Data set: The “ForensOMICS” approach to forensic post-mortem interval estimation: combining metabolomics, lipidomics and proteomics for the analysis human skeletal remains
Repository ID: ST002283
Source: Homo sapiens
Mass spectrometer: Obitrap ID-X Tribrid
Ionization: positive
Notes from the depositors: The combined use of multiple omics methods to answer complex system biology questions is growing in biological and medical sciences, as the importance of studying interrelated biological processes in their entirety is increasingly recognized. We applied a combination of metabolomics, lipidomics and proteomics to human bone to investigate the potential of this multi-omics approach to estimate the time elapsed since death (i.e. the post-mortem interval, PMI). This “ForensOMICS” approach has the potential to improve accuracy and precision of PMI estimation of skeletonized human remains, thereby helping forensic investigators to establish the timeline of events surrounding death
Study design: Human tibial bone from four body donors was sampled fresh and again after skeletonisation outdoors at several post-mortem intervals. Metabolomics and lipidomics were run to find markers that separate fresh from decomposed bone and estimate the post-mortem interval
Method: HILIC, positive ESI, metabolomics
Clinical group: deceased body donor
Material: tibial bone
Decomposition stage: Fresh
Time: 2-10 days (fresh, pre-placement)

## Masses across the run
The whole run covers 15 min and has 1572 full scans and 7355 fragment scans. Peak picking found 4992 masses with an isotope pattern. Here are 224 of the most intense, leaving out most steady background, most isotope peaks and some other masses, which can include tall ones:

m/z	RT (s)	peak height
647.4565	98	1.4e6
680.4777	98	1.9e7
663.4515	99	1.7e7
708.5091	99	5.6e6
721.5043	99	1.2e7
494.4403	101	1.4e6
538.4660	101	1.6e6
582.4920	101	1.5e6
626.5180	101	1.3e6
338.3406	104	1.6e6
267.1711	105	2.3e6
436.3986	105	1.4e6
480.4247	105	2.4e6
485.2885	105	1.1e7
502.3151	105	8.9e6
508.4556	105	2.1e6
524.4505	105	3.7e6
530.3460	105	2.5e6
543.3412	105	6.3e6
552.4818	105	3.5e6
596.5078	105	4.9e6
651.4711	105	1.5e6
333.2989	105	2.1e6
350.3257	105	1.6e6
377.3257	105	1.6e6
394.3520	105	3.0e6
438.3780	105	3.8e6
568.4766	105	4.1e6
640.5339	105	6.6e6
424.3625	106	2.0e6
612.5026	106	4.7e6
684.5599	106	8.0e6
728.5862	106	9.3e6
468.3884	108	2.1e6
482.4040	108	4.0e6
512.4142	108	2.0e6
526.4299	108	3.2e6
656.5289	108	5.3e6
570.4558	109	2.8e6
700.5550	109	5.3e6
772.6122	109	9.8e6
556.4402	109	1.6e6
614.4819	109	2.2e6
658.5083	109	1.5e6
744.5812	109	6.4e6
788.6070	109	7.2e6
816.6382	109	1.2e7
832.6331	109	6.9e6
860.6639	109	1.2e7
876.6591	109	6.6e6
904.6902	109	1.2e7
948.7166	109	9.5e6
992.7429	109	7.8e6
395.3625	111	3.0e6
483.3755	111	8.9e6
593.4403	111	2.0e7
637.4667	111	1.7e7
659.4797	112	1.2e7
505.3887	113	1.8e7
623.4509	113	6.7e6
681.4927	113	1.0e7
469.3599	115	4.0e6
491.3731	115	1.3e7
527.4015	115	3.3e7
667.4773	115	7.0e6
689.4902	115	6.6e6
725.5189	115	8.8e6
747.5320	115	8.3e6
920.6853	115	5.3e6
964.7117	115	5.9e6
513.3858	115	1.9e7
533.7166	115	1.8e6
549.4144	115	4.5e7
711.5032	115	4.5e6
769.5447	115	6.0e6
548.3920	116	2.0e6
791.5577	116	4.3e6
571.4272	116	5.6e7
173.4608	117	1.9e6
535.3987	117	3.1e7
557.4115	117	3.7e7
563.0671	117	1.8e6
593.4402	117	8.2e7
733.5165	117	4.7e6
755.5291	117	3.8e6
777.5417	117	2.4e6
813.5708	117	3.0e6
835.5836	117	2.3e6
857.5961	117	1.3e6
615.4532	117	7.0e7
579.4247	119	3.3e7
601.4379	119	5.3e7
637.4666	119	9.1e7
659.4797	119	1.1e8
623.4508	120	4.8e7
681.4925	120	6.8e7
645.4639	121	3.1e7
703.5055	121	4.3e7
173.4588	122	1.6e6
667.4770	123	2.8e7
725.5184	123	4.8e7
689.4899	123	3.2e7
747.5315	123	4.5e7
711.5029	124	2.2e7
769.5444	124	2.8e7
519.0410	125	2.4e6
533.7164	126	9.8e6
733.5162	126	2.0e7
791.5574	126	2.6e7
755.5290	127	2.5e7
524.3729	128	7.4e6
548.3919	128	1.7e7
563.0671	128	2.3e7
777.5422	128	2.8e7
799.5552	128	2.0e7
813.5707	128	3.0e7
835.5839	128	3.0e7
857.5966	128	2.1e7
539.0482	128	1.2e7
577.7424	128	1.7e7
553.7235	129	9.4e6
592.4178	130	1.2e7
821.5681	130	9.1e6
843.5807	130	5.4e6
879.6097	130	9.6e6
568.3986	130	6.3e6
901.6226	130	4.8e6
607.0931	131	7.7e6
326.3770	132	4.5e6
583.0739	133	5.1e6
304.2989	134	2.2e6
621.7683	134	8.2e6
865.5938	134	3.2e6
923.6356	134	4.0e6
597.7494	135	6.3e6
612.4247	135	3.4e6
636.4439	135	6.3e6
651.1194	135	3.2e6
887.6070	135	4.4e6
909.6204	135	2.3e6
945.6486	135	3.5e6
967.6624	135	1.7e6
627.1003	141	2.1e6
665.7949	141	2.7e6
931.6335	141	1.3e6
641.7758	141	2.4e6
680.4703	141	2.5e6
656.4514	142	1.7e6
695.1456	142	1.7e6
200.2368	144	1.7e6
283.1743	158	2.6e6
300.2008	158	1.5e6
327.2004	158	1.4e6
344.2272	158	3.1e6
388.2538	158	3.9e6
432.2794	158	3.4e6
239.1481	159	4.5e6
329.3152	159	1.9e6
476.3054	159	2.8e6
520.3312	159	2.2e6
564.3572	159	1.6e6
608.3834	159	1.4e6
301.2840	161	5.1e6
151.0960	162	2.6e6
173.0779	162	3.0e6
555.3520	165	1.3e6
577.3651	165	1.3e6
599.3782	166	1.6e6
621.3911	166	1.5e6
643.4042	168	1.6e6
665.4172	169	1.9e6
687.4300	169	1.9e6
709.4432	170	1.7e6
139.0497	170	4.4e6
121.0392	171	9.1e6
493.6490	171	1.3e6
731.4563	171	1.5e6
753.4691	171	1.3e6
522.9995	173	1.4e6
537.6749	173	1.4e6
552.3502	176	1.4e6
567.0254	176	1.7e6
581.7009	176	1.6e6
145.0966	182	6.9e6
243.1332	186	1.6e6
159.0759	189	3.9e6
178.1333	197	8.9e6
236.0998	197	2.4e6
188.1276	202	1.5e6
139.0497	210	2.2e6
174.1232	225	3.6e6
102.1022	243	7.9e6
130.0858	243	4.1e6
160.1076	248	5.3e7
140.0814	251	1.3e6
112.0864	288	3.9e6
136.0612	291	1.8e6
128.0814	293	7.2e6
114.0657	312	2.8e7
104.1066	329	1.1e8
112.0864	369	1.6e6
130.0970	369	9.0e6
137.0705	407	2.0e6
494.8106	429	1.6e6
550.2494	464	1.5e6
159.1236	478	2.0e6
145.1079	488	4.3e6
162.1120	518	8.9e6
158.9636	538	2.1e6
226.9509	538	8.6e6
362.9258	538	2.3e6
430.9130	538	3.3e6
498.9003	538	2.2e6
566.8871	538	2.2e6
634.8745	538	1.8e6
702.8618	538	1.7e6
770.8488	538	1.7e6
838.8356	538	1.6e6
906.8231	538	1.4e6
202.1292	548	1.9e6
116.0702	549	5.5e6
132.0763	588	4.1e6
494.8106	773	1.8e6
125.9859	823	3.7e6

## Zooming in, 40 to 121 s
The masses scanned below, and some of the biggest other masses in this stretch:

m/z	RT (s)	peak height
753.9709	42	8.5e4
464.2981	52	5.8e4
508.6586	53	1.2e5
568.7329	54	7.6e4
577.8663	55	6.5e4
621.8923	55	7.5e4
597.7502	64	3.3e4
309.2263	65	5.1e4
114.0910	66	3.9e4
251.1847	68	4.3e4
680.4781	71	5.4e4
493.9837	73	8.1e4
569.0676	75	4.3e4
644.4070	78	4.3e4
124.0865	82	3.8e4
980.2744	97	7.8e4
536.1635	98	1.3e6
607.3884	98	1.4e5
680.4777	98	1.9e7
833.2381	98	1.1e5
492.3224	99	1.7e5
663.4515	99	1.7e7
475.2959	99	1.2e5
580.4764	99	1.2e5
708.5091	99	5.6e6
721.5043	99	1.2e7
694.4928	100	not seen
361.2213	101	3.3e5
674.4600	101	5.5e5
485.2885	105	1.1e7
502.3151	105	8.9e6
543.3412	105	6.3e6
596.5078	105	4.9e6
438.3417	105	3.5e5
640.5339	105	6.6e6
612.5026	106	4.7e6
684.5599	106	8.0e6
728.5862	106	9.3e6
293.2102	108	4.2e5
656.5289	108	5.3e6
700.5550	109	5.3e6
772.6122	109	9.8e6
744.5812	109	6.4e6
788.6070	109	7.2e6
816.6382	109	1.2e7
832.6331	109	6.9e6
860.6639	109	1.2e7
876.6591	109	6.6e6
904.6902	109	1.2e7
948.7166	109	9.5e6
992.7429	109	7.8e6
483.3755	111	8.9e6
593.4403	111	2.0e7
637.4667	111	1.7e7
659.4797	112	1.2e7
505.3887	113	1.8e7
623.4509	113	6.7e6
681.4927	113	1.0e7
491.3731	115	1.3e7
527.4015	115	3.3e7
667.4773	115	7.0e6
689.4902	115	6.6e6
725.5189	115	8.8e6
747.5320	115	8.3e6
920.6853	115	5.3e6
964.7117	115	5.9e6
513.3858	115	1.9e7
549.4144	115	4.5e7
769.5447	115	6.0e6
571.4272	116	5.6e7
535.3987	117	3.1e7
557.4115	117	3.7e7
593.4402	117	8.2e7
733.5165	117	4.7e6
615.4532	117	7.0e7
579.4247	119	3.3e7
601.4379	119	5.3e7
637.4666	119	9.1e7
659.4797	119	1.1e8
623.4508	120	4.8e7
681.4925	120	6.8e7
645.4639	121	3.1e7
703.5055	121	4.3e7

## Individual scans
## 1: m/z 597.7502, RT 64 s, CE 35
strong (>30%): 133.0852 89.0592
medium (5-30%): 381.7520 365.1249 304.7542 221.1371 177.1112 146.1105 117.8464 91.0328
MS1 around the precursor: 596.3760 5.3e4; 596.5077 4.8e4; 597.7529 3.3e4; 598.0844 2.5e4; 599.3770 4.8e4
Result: Unassigned.

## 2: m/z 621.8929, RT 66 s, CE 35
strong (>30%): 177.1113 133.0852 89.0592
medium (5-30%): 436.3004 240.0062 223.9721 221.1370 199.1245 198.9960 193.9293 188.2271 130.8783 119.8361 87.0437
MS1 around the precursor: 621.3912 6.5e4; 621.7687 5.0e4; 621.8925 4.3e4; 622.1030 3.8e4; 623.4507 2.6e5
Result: Not annotated. The spectrum may be mixed.

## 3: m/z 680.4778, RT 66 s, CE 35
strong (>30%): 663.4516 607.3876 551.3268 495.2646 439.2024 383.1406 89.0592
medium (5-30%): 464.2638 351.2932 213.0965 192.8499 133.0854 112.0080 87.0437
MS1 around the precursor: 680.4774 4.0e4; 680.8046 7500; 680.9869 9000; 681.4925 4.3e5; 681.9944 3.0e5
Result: [M+NH4]+ of C42H63O4P; best candidate, uncertain: Tris(2,4-di-tert-butylphenyl)phosphate, CC(C)(C)c1ccc(OP(=O)(Oc2ccc(C(C)(C)C)cc2C(C)(C)C)Oc2ccc(C(C)(C)C)cc2C(C)(C)C)c(C(C)(C)C)c1. Estimated probability 0.50.
Possible structures for C42H63O4P [M+NH4]+ (probability):
Tris(2,4-di-tert-butylphenyl)phosphate, CC(C)(C)c1ccc(OP(=O)(Oc2ccc(C(C)(C)C)cc2C(C)(C)C)Oc2ccc(C(C)(C)C)cc2C(C)(C)C)c(C(C)(C)C)c1 50%
not listed 50%
Fragment ions:
663.4516 = C42H64O4P+ loss of NH3
607.3876 = C38H56O4P+ loss of C4H11N
551.3268 = C34H48O4P+ loss of C8H19N
495.2646 = C30H40O4P+ loss of C12H27N
439.2024 = C26H32O4P+

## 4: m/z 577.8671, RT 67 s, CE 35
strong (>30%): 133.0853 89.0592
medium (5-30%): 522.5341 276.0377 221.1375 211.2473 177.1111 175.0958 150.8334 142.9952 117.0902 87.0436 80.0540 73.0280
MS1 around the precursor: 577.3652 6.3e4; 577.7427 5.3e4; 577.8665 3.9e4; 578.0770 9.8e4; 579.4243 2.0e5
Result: No confident match or formula. The spectrum may be mixed.

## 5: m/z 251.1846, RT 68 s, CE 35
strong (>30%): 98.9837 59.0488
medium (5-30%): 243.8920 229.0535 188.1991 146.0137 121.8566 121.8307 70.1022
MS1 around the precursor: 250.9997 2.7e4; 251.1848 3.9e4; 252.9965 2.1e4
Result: Ion formula probably C12H27O5+. Some main peaks are unassigned, so the spectrum may be mixed.

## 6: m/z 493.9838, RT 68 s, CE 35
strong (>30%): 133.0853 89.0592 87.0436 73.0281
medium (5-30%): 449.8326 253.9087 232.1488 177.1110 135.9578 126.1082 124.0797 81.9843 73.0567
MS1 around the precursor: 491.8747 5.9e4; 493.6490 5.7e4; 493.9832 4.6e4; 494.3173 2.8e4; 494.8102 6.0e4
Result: Not annotated. The spectrum may be mixed.

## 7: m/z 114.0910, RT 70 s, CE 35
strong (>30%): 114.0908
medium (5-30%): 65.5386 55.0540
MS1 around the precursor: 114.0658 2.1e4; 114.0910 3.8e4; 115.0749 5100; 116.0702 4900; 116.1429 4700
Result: Ion formula C6H12NO+; adduct and structure open. A better scan would help confirm this. Estimated probability 0.98.
Fragment ions:
114.0908 = C6H12NO+ precursor
55.0540 = C4H7+ loss of C2H5NO

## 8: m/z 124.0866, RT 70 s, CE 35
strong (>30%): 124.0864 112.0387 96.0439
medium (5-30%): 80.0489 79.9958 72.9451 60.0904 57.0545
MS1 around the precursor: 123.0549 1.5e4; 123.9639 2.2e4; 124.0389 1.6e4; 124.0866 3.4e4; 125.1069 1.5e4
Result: Ion formula probably C6H10N3+. A better scan would help confirm this. The spectrum may be mixed.

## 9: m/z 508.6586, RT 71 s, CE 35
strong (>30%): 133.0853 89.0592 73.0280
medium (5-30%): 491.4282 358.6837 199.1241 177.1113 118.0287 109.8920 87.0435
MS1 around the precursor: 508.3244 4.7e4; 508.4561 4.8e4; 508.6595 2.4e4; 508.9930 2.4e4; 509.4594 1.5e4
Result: No annotation. The spectrum may be mixed.

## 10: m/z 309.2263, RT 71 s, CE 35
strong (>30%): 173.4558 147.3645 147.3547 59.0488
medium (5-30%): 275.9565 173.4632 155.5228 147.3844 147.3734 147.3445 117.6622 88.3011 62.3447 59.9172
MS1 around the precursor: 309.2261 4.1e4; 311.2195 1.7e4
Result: [M+H]+ of C15H32O6; best candidate, uncertain: PPG (5), CC(O)COC(C)COC(C)COC(C)COC(C)CO. Some main peaks are unassigned, so the spectrum may be mixed.

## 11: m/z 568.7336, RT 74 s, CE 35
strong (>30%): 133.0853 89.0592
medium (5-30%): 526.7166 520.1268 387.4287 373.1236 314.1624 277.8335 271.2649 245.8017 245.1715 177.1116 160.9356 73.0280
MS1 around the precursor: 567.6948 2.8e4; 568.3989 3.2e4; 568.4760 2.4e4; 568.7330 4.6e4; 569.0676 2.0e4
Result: No confident match or formula. The spectrum may be mixed.

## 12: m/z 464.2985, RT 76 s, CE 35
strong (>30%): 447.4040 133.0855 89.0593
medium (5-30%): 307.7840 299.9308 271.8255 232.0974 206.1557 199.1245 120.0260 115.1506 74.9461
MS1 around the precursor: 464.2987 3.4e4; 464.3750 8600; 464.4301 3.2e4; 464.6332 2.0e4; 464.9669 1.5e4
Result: Ion formula probably C26H42NO6+. A better scan would help confirm this. Some main peaks are unassigned, so the spectrum may be mixed. The spectrum may be mixed.

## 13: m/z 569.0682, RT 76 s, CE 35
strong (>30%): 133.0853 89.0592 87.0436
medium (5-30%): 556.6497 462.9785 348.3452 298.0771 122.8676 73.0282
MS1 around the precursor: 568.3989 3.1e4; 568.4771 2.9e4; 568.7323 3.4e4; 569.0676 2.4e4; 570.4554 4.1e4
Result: No annotation. The spectrum may be mixed.

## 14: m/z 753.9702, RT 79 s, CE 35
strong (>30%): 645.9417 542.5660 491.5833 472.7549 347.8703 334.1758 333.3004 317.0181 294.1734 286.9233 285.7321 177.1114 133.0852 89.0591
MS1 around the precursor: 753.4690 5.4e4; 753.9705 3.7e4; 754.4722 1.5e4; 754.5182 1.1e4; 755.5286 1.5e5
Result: No confident match or formula. The spectrum may be mixed.

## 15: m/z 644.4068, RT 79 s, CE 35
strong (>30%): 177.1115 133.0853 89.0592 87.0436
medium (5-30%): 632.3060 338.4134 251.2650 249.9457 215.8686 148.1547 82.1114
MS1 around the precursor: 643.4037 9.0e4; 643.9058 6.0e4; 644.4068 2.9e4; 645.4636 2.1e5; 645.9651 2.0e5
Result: Unknown. The spectrum may be mixed.

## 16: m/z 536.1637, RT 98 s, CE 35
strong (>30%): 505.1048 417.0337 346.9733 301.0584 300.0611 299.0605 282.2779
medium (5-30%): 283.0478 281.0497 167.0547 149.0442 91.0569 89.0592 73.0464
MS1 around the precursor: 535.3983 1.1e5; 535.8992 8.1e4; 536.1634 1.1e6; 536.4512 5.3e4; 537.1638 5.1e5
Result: No annotation.

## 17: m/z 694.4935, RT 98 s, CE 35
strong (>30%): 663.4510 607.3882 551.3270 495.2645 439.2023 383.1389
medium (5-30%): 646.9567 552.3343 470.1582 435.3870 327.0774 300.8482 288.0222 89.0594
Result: Precursor loses CH5N to 663.4510.

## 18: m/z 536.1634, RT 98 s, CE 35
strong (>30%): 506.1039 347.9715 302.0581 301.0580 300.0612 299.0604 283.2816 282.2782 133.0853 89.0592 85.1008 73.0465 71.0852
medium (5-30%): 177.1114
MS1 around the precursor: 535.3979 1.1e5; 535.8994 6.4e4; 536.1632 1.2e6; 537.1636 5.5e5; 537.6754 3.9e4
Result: Likely siloxane background ion. A better scan would help confirm this. Estimated probability 0.93.

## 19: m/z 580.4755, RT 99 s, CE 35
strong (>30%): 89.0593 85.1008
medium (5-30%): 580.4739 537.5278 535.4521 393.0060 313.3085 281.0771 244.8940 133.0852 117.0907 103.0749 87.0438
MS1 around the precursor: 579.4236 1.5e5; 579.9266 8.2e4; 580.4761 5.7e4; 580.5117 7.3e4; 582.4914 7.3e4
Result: Ion formula probably C31H66NO8+. Estimated probability 0.87. The spectrum may be mixed.
Possible structures for C31H62O8 [M+NH4]+ (probability):
CCCCCCCCCCCCCCCCOCCOCCOCCOCCOCCOCCOCC1CO1 (in silico) 8%
CCCCCCCCCCCCCCCCOCCOCCOCC1COCCOCCOCCOCCO1 (in silico) 7%
not listed 85%
Fragment ions:
580.4739 = C31H66NO8+ precursor
313.3085 = C20H41O2+
117.0907 = C6H13O2+
103.0749 = C5H11O2+
87.0438 = C4H7O2+
85.1008 = C6H13+

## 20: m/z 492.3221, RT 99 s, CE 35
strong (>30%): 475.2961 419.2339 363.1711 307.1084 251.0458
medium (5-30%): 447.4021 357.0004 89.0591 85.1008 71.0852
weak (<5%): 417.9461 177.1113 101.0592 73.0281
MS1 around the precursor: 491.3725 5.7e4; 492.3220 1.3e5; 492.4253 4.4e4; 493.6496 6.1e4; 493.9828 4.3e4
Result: Ion formula C28H47NO4P+; adduct and structure open. Estimated probability 0.98. Likely class: Organic phosphoric acids and derivatives.
Fragment ions:
475.2961 = C28H44O4P+ loss of NH3
419.2339 = C24H36O4P+ loss of C4H11N
363.1711 = C20H28O4P+ loss of C8H19N
307.1084 = C16H20O4P+ loss of C12H27N
251.0458 = C12H12O4P+
85.1008 = C6H13+
71.0852 = C5H11+

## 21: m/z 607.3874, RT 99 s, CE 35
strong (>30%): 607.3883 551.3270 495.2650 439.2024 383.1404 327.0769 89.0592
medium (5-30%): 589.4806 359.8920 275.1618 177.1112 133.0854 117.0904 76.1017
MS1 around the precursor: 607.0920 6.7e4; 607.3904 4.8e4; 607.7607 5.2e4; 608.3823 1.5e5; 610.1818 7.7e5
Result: Ion formula probably C38H56O4P+. Estimated probability 0.53. The spectrum may be mixed.
Fragment ions:
607.3883 = C38H56O4P+ precursor
551.3270 = C34H48O4P+ loss of C4H8
495.2650 = C30H40O4P+ loss of C8H16
439.2024 = C26H32O4P+ loss of C12H24
327.0769 = C18H16O4P+

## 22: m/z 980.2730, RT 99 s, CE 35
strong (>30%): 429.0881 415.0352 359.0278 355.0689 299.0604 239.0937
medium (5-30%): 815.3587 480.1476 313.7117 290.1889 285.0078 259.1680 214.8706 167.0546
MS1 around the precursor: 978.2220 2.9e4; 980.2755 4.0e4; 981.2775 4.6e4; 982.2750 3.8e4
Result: Likely siloxane background ion. A better scan would help confirm this. Estimated probability 0.93.

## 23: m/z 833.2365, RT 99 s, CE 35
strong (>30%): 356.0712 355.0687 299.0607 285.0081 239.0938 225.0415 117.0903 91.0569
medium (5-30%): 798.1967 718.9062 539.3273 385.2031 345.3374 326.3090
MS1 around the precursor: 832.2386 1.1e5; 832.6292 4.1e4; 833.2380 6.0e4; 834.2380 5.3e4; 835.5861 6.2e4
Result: Likely siloxane background ion. A better scan would help confirm this. Estimated probability 0.93.

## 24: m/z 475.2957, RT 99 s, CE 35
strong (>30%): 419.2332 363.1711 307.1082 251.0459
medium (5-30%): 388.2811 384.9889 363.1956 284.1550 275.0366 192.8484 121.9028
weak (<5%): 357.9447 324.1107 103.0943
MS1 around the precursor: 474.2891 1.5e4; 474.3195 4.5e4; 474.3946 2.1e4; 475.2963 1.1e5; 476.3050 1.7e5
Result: [M+H]+ of C28H43O4P; best candidate, uncertain: bis(2,4-ditert-butylphenyl) hydrogen phosphate, CC(C)(C)c1ccc(OP(=O)(O)Oc2ccc(C(C)(C)C)cc2C(C)(C)C)c(C(C)(C)C)c1. Estimated probability 0.58. Likely class: Organic phosphoric acids and derivatives.
Possible structures for C28H43O4P [M+H]+ (probability):
bis(2,4-ditert-butylphenyl) hydrogen phosphate, CC(C)(C)c1ccc(OP(=O)(O)Oc2ccc(C(C)(C)C)cc2C(C)(C)C)c(C(C)(C)C)c1 58%
not listed 42%
Fragment ions:
419.2332 = C24H36O4P+ loss of C4H8
363.1711 = C20H28O4P+ loss of C8H16
307.1082 = C16H20O4P+ loss of C12H24
251.0459 = C12H12O4P+

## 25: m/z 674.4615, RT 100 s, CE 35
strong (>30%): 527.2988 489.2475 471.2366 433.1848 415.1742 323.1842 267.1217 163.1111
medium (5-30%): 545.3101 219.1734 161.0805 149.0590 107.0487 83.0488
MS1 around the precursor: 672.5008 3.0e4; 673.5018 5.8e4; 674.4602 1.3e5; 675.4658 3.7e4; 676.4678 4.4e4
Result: [M+NH4]+ of C39H60O8; best candidate, uncertain: CC(C)(C)c1cc(CCC(=O)OCC(CO)(CO)COC(=O)CCc2cc(C(C)(C)C)c(O)c(C(C)(C)C)c2)cc(C(C)(C)C)c1O. Estimated probability 0.58.
Possible structures for C39H60O8 [M+NH4]+ (probability):
CC(C)(C)c1cc(CCC(=O)OCC(CO)(CO)COC(=O)CCc2cc(C(C)(C)C)c(O)c(C(C)(C)C)c2)cc(C(C)(C)C)c1O 58%
not listed 42%
Fragment ions:
489.2475 = C27H37O8+ loss of C12H27N
433.1848 = C23H29O8+
323.1842 = C18H27O5+
267.1217 = C14H19O5+
219.1734 = C15H23O+
163.1111 = C11H15O+
161.0805 = C7H13O4+
149.0590 = C9H9O2+
107.0487 = C7H7O+
83.0488 = C5H7O+

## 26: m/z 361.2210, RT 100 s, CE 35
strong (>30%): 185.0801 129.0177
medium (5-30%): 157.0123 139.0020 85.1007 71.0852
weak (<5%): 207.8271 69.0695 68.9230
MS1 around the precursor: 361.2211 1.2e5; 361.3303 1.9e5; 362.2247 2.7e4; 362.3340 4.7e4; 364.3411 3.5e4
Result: Likely Tributyl citrate, CCCCOC(=O)CC(O)(CC(=O)OCCCC)C(=O)OCCCC (C18H32O7, [M+H]+). Estimated probability 0.80. Likely class: Carboxylic acids and derivatives. The spectrum may be mixed.
Possible structures for C18H32O7 [M+H]+ (probability):
Tributyl citrate, CCCCOC(=O)CC(O)(CC(=O)OCCCC)C(=O)OCCCC 80%
tris(2-methylpropyl) 2-hydroxypropane-1,2,3-tricarboxylate, CC(C)COC(=O)CC(O)(CC(=O)OCC(C)C)C(=O)OCC(C)C 5%
not listed 15%
Fragment ions:
185.0801 = C9H13O4+ loss of C9H20O3
157.0123 = C6H5O5+
129.0177 = C5H5O4+
85.1007 = C6H13+
71.0852 = C5H11+

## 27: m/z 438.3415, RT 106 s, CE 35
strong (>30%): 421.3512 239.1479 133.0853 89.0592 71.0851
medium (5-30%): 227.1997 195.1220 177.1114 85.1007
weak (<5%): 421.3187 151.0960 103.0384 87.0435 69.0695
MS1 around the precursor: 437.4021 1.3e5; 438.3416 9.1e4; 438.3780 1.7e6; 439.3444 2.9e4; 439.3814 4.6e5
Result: C22H48NO7+; most likely C22H44O7 as [M+NH4]+. No structure assigned. Estimated probability 0.95.
Fragment ions:
239.1479 = C10H23O6+ loss of C12H25NO
227.1997 = C14H27O2+
195.1220 = C8H19O5+
177.1114 = C8H17O4+
133.0853 = C6H13O3+
89.0592 = C4H9O2+
87.0435 = C4H7O2+
85.1007 = C6H13+
71.0851 = C5H11+

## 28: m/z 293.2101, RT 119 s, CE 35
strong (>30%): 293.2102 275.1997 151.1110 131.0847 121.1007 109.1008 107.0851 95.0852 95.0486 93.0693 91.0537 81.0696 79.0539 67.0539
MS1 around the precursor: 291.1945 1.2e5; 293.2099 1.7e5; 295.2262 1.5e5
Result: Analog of FA 18:4; mass difference +15.9949, +O. Likely C18H28O3, observed as [M+H]+. The link is tentative.
Fragment ions:
293.2102 = C18H29O3+ precursor
275.1997 = C18H27O2+ loss of H2O
151.1110 = C10H15O+ loss of C8H14O2
131.0847 = C10H11+ loss of C8H18O3
121.1007 = C9H13+ loss of C9H16O3
109.1008 = C8H13+ loss of C10H16O3
107.0851 = C8H11+ loss of C10H18O3
95.0852 = C7H11+ loss of C11H18O3
95.0486 = C6H7O+ loss of C12H22O2
93.0693 = C7H9+
91.0537 = C7H7+
81.0696 = C6H9+
79.0539 = C6H7+
67.0539 = C5H7+

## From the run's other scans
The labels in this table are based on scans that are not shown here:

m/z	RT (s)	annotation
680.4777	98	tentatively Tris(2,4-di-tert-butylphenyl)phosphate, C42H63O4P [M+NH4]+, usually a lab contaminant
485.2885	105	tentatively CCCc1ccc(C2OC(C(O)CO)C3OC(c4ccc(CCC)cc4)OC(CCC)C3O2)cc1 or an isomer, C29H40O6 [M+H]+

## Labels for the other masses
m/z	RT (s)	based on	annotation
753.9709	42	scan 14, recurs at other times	unknown (perhaps background, or a peak's tail)
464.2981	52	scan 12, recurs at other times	tentatively C26H42NO6+ (the spectrum may be mixed) (perhaps background, or a peak's tail)
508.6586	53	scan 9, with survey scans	probably an isotope peak of 508.3242
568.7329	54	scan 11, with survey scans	probably an isotope peak of 568.3986
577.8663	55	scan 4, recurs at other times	unknown (perhaps background, or a peak's tail)
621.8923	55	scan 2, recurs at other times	unknown (perhaps background, or a peak's tail)
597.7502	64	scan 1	unknown
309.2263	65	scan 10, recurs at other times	tentatively PPG (5), C15H32O6 [M+H]+ (the spectrum may be mixed), usually a lab contaminant (perhaps background, or a peak's tail)
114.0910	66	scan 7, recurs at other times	probably C6H12NO+ (perhaps background, or a peak's tail)
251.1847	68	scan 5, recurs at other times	tentatively C12H27O5+ (the spectrum may be mixed) (perhaps background, or a peak's tail)
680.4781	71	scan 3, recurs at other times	tentatively Tris(2,4-di-tert-butylphenyl)phosphate, C42H63O4P [M+NH4]+, usually a lab contaminant (perhaps background, or a peak's tail)
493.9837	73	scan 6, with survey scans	probably an isotope peak of 493.6492
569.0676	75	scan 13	unknown
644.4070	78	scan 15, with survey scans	probably an isotope peak of 643.4044
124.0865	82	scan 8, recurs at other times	tentatively C6H10N3+ (the spectrum may be mixed) (perhaps background, or a peak's tail)
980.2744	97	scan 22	probably a siloxane background ion
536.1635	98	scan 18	probably a siloxane background ion
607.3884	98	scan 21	tentatively C38H56O4P+ (the spectrum may be mixed)
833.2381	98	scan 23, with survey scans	probably an isotope peak of 832.2378
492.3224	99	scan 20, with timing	probably [M+NH4]+ of the molecule that gives 475.2959 (C28H43O4P), usually a lab contaminant
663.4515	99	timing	probably [M+H]+ of the molecule that gives 680.4777 (tentatively Tris(2,4-di-tert-butylphenyl)phosphate), usually a lab contaminant
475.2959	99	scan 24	tentatively bis(2,4-ditert-butylphenyl) hydrogen phosphate, C28H43O4P [M+H]+, usually a lab contaminant
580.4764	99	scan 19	tentatively C31H66NO8+ (the spectrum may be mixed)
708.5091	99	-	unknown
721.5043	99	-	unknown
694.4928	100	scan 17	unknown
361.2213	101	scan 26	likely Tributyl citrate, C18H32O7 [M+H]+ (the spectrum may be mixed), usually a lab contaminant
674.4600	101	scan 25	tentatively CC(C)(C)c1cc(CCC(=O)OCC(CO)(CO)COC(=O)CCc2cc(C(C)(C)C)c(O)c(C(C)(C)C)c2)cc(C(C)(C)C)c1O, C39H60O8 [M+NH4]+, usually a lab contaminant
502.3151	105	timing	probably [M+NH4]+ of the molecule that gives 485.2885 (C29H40O6)
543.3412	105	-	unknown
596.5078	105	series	likely an ethoxylated polymer, one of a series with steps of C2H4O
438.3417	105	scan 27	probably C22H44O7 [M+NH4]+
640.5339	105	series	likely an ethoxylated polymer, one of a series with steps of C2H4O
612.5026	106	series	likely an ethoxylated polymer, one of a series with steps of C2H4O
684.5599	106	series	likely an ethoxylated polymer, one of a series with steps of C2H4O
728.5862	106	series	likely an ethoxylated polymer, one of a series with steps of C2H4O
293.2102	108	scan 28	probably C18H28O3 [M+H]+
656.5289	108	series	likely an ethoxylated polymer, one of a series with steps of C2H4O
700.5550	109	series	likely an ethoxylated polymer, one of a series with steps of C2H4O
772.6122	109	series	likely an ethoxylated polymer, one of a series with steps of C2H4O
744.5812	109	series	likely an ethoxylated polymer, one of a series with steps of C2H4O
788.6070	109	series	likely an ethoxylated polymer, one of a series with steps of C2H4O
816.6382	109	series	likely an ethoxylated polymer, one of a series with steps of C2H4O
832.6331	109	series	likely an ethoxylated polymer, one of a series with steps of C2H4O
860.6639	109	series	likely an ethoxylated polymer, one of a series with steps of C2H4O
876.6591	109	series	likely an ethoxylated polymer, one of a series with steps of C2H4O
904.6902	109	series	likely an ethoxylated polymer, one of a series with steps of C2H4O
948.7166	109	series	likely an ethoxylated polymer, one of a series with steps of C2H4O
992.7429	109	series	likely an ethoxylated polymer, one of a series with steps of C2H4O
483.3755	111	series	likely an ethoxylated polymer, one of a series with steps of C2H4O
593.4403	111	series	likely an ethoxylated polymer, one of a series with steps of C2H4O
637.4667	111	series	likely an ethoxylated polymer, one of a series with steps of C2H4O
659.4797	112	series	likely an ethoxylated polymer, one of a series with steps of C2H4O
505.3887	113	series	likely an ethoxylated polymer, one of a series with steps of C2H4O
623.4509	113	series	likely an ethoxylated polymer, one of a series with steps of C2H4O
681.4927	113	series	likely an ethoxylated polymer, one of a series with steps of C2H4O
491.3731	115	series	likely an ethoxylated polymer, one of a series with steps of C2H4O
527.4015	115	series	likely an ethoxylated polymer, one of a series with steps of C2H4O
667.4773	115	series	likely an ethoxylated polymer, one of a series with steps of C2H4O
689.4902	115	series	likely an ethoxylated polymer, one of a series with steps of C2H4O
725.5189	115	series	likely an ethoxylated polymer, one of a series with steps of C2H4O
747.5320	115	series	likely an ethoxylated polymer, one of a series with steps of C2H4O
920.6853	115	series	likely an ethoxylated polymer, one of a series with steps of C2H4O
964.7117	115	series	likely an ethoxylated polymer, one of a series with steps of C2H4O
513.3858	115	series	likely an ethoxylated polymer, one of a series with steps of C2H4O
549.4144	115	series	likely an ethoxylated polymer, one of a series with steps of C2H4O
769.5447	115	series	likely an ethoxylated polymer, one of a series with steps of C2H4O
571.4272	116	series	likely an ethoxylated polymer, one of a series with steps of C2H4O
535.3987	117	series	likely an ethoxylated polymer, one of a series with steps of C2H4O
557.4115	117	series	likely an ethoxylated polymer, one of a series with steps of C2H4O
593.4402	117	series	likely an ethoxylated polymer, one of a series with steps of C2H4O
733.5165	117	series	likely an ethoxylated polymer, one of a series with steps of C2H4O
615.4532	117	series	likely an ethoxylated polymer, one of a series with steps of C2H4O
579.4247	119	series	likely an ethoxylated polymer, one of a series with steps of C2H4O
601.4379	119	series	likely an ethoxylated polymer, one of a series with steps of C2H4O
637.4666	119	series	likely an ethoxylated polymer, one of a series with steps of C2H4O
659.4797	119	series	likely an ethoxylated polymer, one of a series with steps of C2H4O
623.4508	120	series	likely an ethoxylated polymer, one of a series with steps of C2H4O
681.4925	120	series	likely an ethoxylated polymer, one of a series with steps of C2H4O
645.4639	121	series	likely an ethoxylated polymer, one of a series with steps of C2H4O
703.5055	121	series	likely an ethoxylated polymer, one of a series with steps of C2H4O

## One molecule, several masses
- At 98 s, 2 masses probably come from one molecule, tentatively Tris(2,4-di-tert-butylphenyl)phosphate (C42H63O4P), usually a lab contaminant: 680.4777 [M+NH4]+ and 663.4515 [M+H]+.
- At 99 s, 2 masses probably come from one molecule, tentatively bis(2,4-ditert-butylphenyl) hydrogen phosphate (C28H43O4P), usually a lab contaminant: 475.2959 [M+H]+ and 492.3224 [M+NH4]+.
- At 105 s, 2 masses probably come from one molecule, tentatively CCCc1ccc(C2OC(C(O)CO)C3OC(c4ccc(CCC)cc4)OC(CCC)C3O2)cc1 or an isomer (C29H40O6): 485.2885 [M+H]+ and 502.3151 [M+NH4]+.